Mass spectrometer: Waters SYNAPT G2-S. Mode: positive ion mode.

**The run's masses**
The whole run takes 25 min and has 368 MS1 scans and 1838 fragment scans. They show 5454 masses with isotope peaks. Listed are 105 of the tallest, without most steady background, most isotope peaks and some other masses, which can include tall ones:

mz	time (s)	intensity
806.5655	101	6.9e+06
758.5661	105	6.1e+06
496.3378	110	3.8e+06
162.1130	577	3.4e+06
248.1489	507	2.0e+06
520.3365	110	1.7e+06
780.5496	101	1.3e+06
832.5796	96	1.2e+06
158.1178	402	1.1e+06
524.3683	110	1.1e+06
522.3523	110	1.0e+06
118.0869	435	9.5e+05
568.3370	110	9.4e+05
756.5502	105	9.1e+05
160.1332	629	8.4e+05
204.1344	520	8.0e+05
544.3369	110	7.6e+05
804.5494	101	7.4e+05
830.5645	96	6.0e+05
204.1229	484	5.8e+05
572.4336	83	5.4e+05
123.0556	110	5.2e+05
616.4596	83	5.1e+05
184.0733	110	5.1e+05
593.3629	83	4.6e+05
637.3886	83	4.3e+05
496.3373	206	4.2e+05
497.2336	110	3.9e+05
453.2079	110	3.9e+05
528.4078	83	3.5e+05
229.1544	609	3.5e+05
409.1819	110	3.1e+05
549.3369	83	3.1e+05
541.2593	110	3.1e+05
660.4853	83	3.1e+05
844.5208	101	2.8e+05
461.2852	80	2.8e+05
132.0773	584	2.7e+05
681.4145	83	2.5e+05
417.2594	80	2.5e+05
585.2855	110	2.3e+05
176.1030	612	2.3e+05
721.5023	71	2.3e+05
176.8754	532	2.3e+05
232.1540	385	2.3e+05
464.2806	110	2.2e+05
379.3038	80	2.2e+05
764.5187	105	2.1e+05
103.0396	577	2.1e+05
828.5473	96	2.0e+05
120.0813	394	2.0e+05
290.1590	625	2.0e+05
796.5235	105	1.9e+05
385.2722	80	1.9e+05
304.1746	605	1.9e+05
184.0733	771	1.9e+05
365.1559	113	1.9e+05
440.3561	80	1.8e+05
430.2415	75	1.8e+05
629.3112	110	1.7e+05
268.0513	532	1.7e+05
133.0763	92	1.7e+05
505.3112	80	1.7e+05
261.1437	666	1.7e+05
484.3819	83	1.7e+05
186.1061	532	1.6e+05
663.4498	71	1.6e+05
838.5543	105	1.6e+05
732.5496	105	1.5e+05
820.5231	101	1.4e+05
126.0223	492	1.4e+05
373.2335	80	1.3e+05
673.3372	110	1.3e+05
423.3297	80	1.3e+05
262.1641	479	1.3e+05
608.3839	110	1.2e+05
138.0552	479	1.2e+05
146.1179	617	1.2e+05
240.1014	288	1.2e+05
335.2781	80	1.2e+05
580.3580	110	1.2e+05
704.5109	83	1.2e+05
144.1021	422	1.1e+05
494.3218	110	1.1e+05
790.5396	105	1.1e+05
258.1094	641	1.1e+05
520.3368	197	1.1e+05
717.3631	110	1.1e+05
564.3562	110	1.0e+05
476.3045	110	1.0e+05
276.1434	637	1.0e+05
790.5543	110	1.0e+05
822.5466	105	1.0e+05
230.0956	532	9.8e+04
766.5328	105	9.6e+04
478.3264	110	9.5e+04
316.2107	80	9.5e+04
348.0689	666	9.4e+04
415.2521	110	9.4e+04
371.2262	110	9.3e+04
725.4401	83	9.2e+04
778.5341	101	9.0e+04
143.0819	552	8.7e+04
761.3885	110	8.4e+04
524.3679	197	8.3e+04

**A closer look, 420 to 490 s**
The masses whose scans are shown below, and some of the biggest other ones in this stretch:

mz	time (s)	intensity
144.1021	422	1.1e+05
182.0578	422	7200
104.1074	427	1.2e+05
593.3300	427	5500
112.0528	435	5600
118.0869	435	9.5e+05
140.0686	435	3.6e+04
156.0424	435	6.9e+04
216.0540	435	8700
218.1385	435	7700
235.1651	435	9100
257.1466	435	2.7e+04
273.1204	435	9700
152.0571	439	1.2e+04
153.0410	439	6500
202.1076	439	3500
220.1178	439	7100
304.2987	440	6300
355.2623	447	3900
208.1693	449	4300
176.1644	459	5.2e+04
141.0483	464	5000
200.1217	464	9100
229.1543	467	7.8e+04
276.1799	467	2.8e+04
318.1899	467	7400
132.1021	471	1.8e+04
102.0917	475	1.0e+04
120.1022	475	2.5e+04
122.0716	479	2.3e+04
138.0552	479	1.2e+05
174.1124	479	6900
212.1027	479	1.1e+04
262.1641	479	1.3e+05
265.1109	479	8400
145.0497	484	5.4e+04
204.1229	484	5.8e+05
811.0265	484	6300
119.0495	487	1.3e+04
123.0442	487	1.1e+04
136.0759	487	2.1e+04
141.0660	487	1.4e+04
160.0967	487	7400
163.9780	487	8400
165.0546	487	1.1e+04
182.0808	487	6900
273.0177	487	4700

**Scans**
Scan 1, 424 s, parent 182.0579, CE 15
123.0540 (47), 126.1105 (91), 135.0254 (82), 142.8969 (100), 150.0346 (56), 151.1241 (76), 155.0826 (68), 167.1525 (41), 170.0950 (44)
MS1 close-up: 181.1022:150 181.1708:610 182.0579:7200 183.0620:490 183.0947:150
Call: Ion formula probably C7H13KNO2+. Another ion of the same compound would help confirm this. Much of the strong signal is not assigned to this ion.

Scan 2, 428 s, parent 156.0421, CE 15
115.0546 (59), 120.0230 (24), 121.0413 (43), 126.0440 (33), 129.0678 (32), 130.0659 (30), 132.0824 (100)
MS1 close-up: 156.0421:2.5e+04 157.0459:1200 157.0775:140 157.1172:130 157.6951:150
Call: No confident match or formula.

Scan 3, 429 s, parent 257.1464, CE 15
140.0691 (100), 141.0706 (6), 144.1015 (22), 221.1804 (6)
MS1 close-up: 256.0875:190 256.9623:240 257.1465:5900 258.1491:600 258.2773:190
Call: Ion formula C10H22N2NaO4+; adduct and structure open. Another ion of the same compound would help confirm this. Confidence 0.95.
Assigned peaks:
  144.1015 = C7H14NO2+
  140.0691 = C5H11NNaO2+

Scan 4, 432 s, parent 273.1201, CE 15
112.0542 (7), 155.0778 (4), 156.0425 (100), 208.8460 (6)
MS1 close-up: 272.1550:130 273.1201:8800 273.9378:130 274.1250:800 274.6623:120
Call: Elutes with scan 3, and the two masses fit one molecule, C10H22N2O4, as [M+Na]+ there and [M+K]+ here. That would make the ion C10H22KN2O4+.
Assigned peaks:
  156.0425 = C5H11KNO2+

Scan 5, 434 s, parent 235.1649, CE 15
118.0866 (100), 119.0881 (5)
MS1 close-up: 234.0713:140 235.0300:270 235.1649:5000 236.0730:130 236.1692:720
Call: Appears at about the same time as scan 3, and the two masses fit one molecule, C10H22N2O4, as [M+Na]+ there and [M+H]+ here. The ion is then C10H23N2O4+.
Assigned peaks:
  118.0866 = C5H12NO2+

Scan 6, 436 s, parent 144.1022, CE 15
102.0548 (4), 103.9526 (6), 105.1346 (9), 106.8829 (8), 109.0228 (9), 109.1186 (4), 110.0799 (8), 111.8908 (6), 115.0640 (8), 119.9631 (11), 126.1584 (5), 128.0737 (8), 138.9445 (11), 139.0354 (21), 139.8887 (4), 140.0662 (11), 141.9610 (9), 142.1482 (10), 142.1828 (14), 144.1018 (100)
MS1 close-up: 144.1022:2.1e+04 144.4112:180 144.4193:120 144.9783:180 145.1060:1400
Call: Ion formula probably C7H14NO2+. A better scan would help confirm this.

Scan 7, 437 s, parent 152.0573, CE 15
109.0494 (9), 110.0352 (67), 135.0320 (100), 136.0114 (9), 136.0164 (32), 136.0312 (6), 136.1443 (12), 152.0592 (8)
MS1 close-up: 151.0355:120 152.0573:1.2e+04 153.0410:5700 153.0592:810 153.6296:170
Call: Ion formula C5H6N5O+; adduct and structure open. A better scan would help confirm this.

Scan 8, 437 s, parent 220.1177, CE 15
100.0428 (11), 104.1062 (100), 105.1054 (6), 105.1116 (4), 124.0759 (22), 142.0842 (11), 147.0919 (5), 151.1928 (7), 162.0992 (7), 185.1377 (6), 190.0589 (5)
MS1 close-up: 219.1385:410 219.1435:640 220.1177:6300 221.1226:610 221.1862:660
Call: Ion formula C9H18NO5+; adduct and structure open. Confidence 0.94.
Candidates for C9H17NO5 [M+H]+, with the chance of each:
  pantothenic acid, CC(C)(CO)C(O)C(=O)NCCC(=O)O (0.13)
  other (0.87)
Assigned peaks:
  124.0759 = C7H10NO+
  104.1062 = C5H14NO+

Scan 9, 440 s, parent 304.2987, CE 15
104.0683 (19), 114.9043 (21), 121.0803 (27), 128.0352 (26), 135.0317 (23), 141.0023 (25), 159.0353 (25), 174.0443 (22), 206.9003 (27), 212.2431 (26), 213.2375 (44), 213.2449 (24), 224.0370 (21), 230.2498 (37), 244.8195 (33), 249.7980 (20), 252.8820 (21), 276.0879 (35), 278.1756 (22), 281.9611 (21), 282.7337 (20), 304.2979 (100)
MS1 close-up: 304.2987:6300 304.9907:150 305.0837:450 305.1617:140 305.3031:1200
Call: Ion formula probably C21H38N+. A better scan would help confirm this. Much of the strong signal is not assigned to this ion.

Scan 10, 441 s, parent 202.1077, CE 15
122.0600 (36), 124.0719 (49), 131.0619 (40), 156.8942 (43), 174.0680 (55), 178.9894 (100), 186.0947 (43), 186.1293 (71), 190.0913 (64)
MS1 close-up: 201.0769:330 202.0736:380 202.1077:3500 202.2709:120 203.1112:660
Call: Ion formula probably C9H16NO4+. Another ion of the same compound would help confirm this. Much of the strong signal is not assigned to this ion.

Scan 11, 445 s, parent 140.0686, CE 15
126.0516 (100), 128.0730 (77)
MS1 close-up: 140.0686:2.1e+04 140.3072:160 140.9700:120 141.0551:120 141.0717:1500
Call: This mass peaks at the same time as that of scan 3, which has this ion among its fragments, so it may be a piece formed before the scan. Going by this scan only: Ion formula probably C5H11NNaO2+. Another ion of the same compound would help confirm this. Confidence 0.77.
Assigned peaks:
  126.0516 = C4H9NNaO2+ (CH2 lost)

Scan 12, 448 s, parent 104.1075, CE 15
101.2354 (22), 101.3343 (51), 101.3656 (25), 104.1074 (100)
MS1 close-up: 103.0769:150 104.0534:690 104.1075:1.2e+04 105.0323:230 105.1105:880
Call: Ion formula probably C5H14NO+. May be an in-source fragment.

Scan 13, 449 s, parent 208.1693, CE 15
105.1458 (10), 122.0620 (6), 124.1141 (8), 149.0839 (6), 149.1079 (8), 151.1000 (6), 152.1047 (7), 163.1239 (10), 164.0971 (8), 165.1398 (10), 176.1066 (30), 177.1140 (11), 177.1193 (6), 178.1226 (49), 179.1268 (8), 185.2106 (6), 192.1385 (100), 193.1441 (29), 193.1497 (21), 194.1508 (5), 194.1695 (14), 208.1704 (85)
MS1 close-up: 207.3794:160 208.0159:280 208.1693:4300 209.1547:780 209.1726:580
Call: Ion formula probably C13H22NO+. Confidence 0.82.
Assigned peaks:
  208.1704 = C13H22NO+ (precursor)
  192.1385 = C12H18NO+ (CH4 lost)
  178.1226 = C11H16NO+ (C2H6 lost)

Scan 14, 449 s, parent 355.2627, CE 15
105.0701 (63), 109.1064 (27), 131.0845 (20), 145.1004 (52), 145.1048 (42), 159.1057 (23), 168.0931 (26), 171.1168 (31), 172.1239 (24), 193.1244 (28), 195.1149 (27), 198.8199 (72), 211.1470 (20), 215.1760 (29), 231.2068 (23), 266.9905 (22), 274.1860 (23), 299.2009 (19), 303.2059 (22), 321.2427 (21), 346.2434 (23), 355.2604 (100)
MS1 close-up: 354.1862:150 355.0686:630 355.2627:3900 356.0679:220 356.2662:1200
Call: Mass differences fit C4H8 to 299.2009. By mass alone: 171.1168 C13H15+, 105.0701 C8H9+.

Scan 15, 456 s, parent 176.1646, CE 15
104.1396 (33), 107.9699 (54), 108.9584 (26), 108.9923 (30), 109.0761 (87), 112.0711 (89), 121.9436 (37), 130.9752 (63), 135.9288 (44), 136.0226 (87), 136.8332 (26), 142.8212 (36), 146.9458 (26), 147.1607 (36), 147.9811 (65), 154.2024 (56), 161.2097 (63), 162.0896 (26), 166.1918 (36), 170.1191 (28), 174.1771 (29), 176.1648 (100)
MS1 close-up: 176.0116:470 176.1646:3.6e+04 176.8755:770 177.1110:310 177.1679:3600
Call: By mass alone: 147.1607 C6H19N4+.

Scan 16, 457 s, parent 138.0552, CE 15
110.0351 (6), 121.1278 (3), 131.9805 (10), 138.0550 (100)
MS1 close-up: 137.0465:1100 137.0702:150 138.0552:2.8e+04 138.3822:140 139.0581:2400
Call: Ion formula probably C7H8NO2+. A better scan would help confirm this.

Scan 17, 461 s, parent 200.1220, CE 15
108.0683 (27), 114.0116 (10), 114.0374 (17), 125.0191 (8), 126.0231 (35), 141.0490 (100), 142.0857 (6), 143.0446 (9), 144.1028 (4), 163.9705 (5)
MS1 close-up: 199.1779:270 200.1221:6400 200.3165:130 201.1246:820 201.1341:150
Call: Mass differences fit C3H9N to 141.0490.

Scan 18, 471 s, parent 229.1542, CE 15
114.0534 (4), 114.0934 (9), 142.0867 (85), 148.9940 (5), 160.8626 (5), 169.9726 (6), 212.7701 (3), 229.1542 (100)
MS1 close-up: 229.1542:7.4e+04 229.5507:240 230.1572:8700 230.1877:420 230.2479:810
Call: Ion formula probably C11H21N2O3+. Confidence 0.52.
Assigned peaks:
  229.1542 = C11H21N2O3+ (precursor)
  142.0867 = C7H12NO2+ (C4H9NO lost)

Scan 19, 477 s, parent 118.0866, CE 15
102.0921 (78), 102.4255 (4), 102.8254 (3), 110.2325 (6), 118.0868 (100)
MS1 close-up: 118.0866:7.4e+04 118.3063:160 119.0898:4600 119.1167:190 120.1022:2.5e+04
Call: Ion formula probably C5H12NO2+. A better scan would help confirm this.

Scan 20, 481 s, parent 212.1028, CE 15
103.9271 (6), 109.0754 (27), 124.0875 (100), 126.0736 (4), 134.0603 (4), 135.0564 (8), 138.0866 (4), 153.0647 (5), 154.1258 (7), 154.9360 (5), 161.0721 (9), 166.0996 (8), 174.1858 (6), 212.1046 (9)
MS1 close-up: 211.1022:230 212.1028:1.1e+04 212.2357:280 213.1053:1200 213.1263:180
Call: Likely formula C9H13N3O3 ([M+H]+, ion C9H14N3O3+). Confidence 0.95. Likely class: Carboxylic acids and derivatives.
Candidates for C9H13N3O3 [M+H]+, with the chance of each:
  N-Acetyl-1-methyl-histidine, CC(=O)NC(Cc1cn(C)cn1)C(=O)O (0.31)
  other (0.69)
Assigned peaks:
  212.1046 = C9H14N3O3+ (precursor)
  135.0564 = C7H7N2O+ (C2H7NO2 lost)
  134.0603 = C8H8NO+ (CH6N2O2 lost)
  124.0875 = C6H10N3+ (C3H4O3 lost)
  109.0754 = C6H9N2+

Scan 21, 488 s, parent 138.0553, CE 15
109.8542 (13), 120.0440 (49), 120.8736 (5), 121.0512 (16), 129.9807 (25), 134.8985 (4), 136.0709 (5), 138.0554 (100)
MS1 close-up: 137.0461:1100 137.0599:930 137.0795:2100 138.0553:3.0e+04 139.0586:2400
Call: Ion formula probably C7H8NO2+. Confidence 0.75.
Assigned peaks:
  138.0554 = C7H8NO2+ (precursor)
  121.0512 = C7H7NO+•
  120.0440 = C7H6NO+ (H2O lost)

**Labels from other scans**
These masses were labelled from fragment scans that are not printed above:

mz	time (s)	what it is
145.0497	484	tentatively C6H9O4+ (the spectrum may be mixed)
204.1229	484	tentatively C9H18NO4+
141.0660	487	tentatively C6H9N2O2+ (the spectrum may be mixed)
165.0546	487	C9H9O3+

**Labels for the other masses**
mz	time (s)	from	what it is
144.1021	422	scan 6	tentatively C7H14NO2+
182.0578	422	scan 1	tentatively C7H13KNO2+ (the spectrum may be mixed)
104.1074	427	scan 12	tentatively C5H14NO+
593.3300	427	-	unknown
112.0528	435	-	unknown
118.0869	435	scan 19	tentatively C5H12NO2+, which with 140.0686, 156.0424, 235.1651, 257.1466 and 273.1204 fits [M+H]+ of C5H11NO2
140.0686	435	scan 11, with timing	probably [M+Na]+ of the molecule that gives 118.0869 (tentatively C5H11NO2)
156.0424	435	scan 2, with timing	probably [M+K]+ of the molecule that gives 118.0869 (tentatively C5H11NO2)
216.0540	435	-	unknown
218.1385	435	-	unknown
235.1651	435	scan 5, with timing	probably [2M+H]+ of the molecule that gives 118.0869 (tentatively C5H11NO2)
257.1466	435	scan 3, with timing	probably [2M+Na]+ of the molecule that gives 118.0869 (tentatively C5H11NO2)
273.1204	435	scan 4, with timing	probably [2M+K]+ of the molecule that gives 118.0869 (tentatively C5H11NO2)
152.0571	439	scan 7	probably C5H6N5O+
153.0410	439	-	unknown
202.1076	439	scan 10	tentatively C9H16NO4+ (the spectrum may be mixed)
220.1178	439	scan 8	C9H18NO5+
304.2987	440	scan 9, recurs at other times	tentatively C21H38N+ (the spectrum may be mixed) (perhaps background, or a peak's tail)
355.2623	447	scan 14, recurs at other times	unknown (perhaps background, or a peak's tail)
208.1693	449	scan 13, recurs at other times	tentatively C13H22NO+ (perhaps background, or a peak's tail)
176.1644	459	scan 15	unknown
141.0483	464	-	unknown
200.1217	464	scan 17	unknown
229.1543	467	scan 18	tentatively C11H21N2O3+
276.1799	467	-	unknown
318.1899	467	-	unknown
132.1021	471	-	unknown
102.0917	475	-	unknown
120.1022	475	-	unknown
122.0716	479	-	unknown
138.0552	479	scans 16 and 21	tentatively C7H8NO2+
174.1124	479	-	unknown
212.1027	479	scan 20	probably C9H13N3O3 [M+H]+
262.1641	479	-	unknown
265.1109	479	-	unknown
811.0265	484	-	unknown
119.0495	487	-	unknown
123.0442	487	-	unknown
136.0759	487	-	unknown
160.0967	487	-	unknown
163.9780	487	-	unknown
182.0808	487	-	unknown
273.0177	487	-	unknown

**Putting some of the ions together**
- At 435 s, 6 masses probably come from one molecule, C5H11NO2: 118.0869 [M+H]+, 140.0686 [M+Na]+, 156.0424 [M+K]+, 235.1651 [2M+H]+, 257.1466 [2M+Na]+ and 273.1204 [2M+K]+.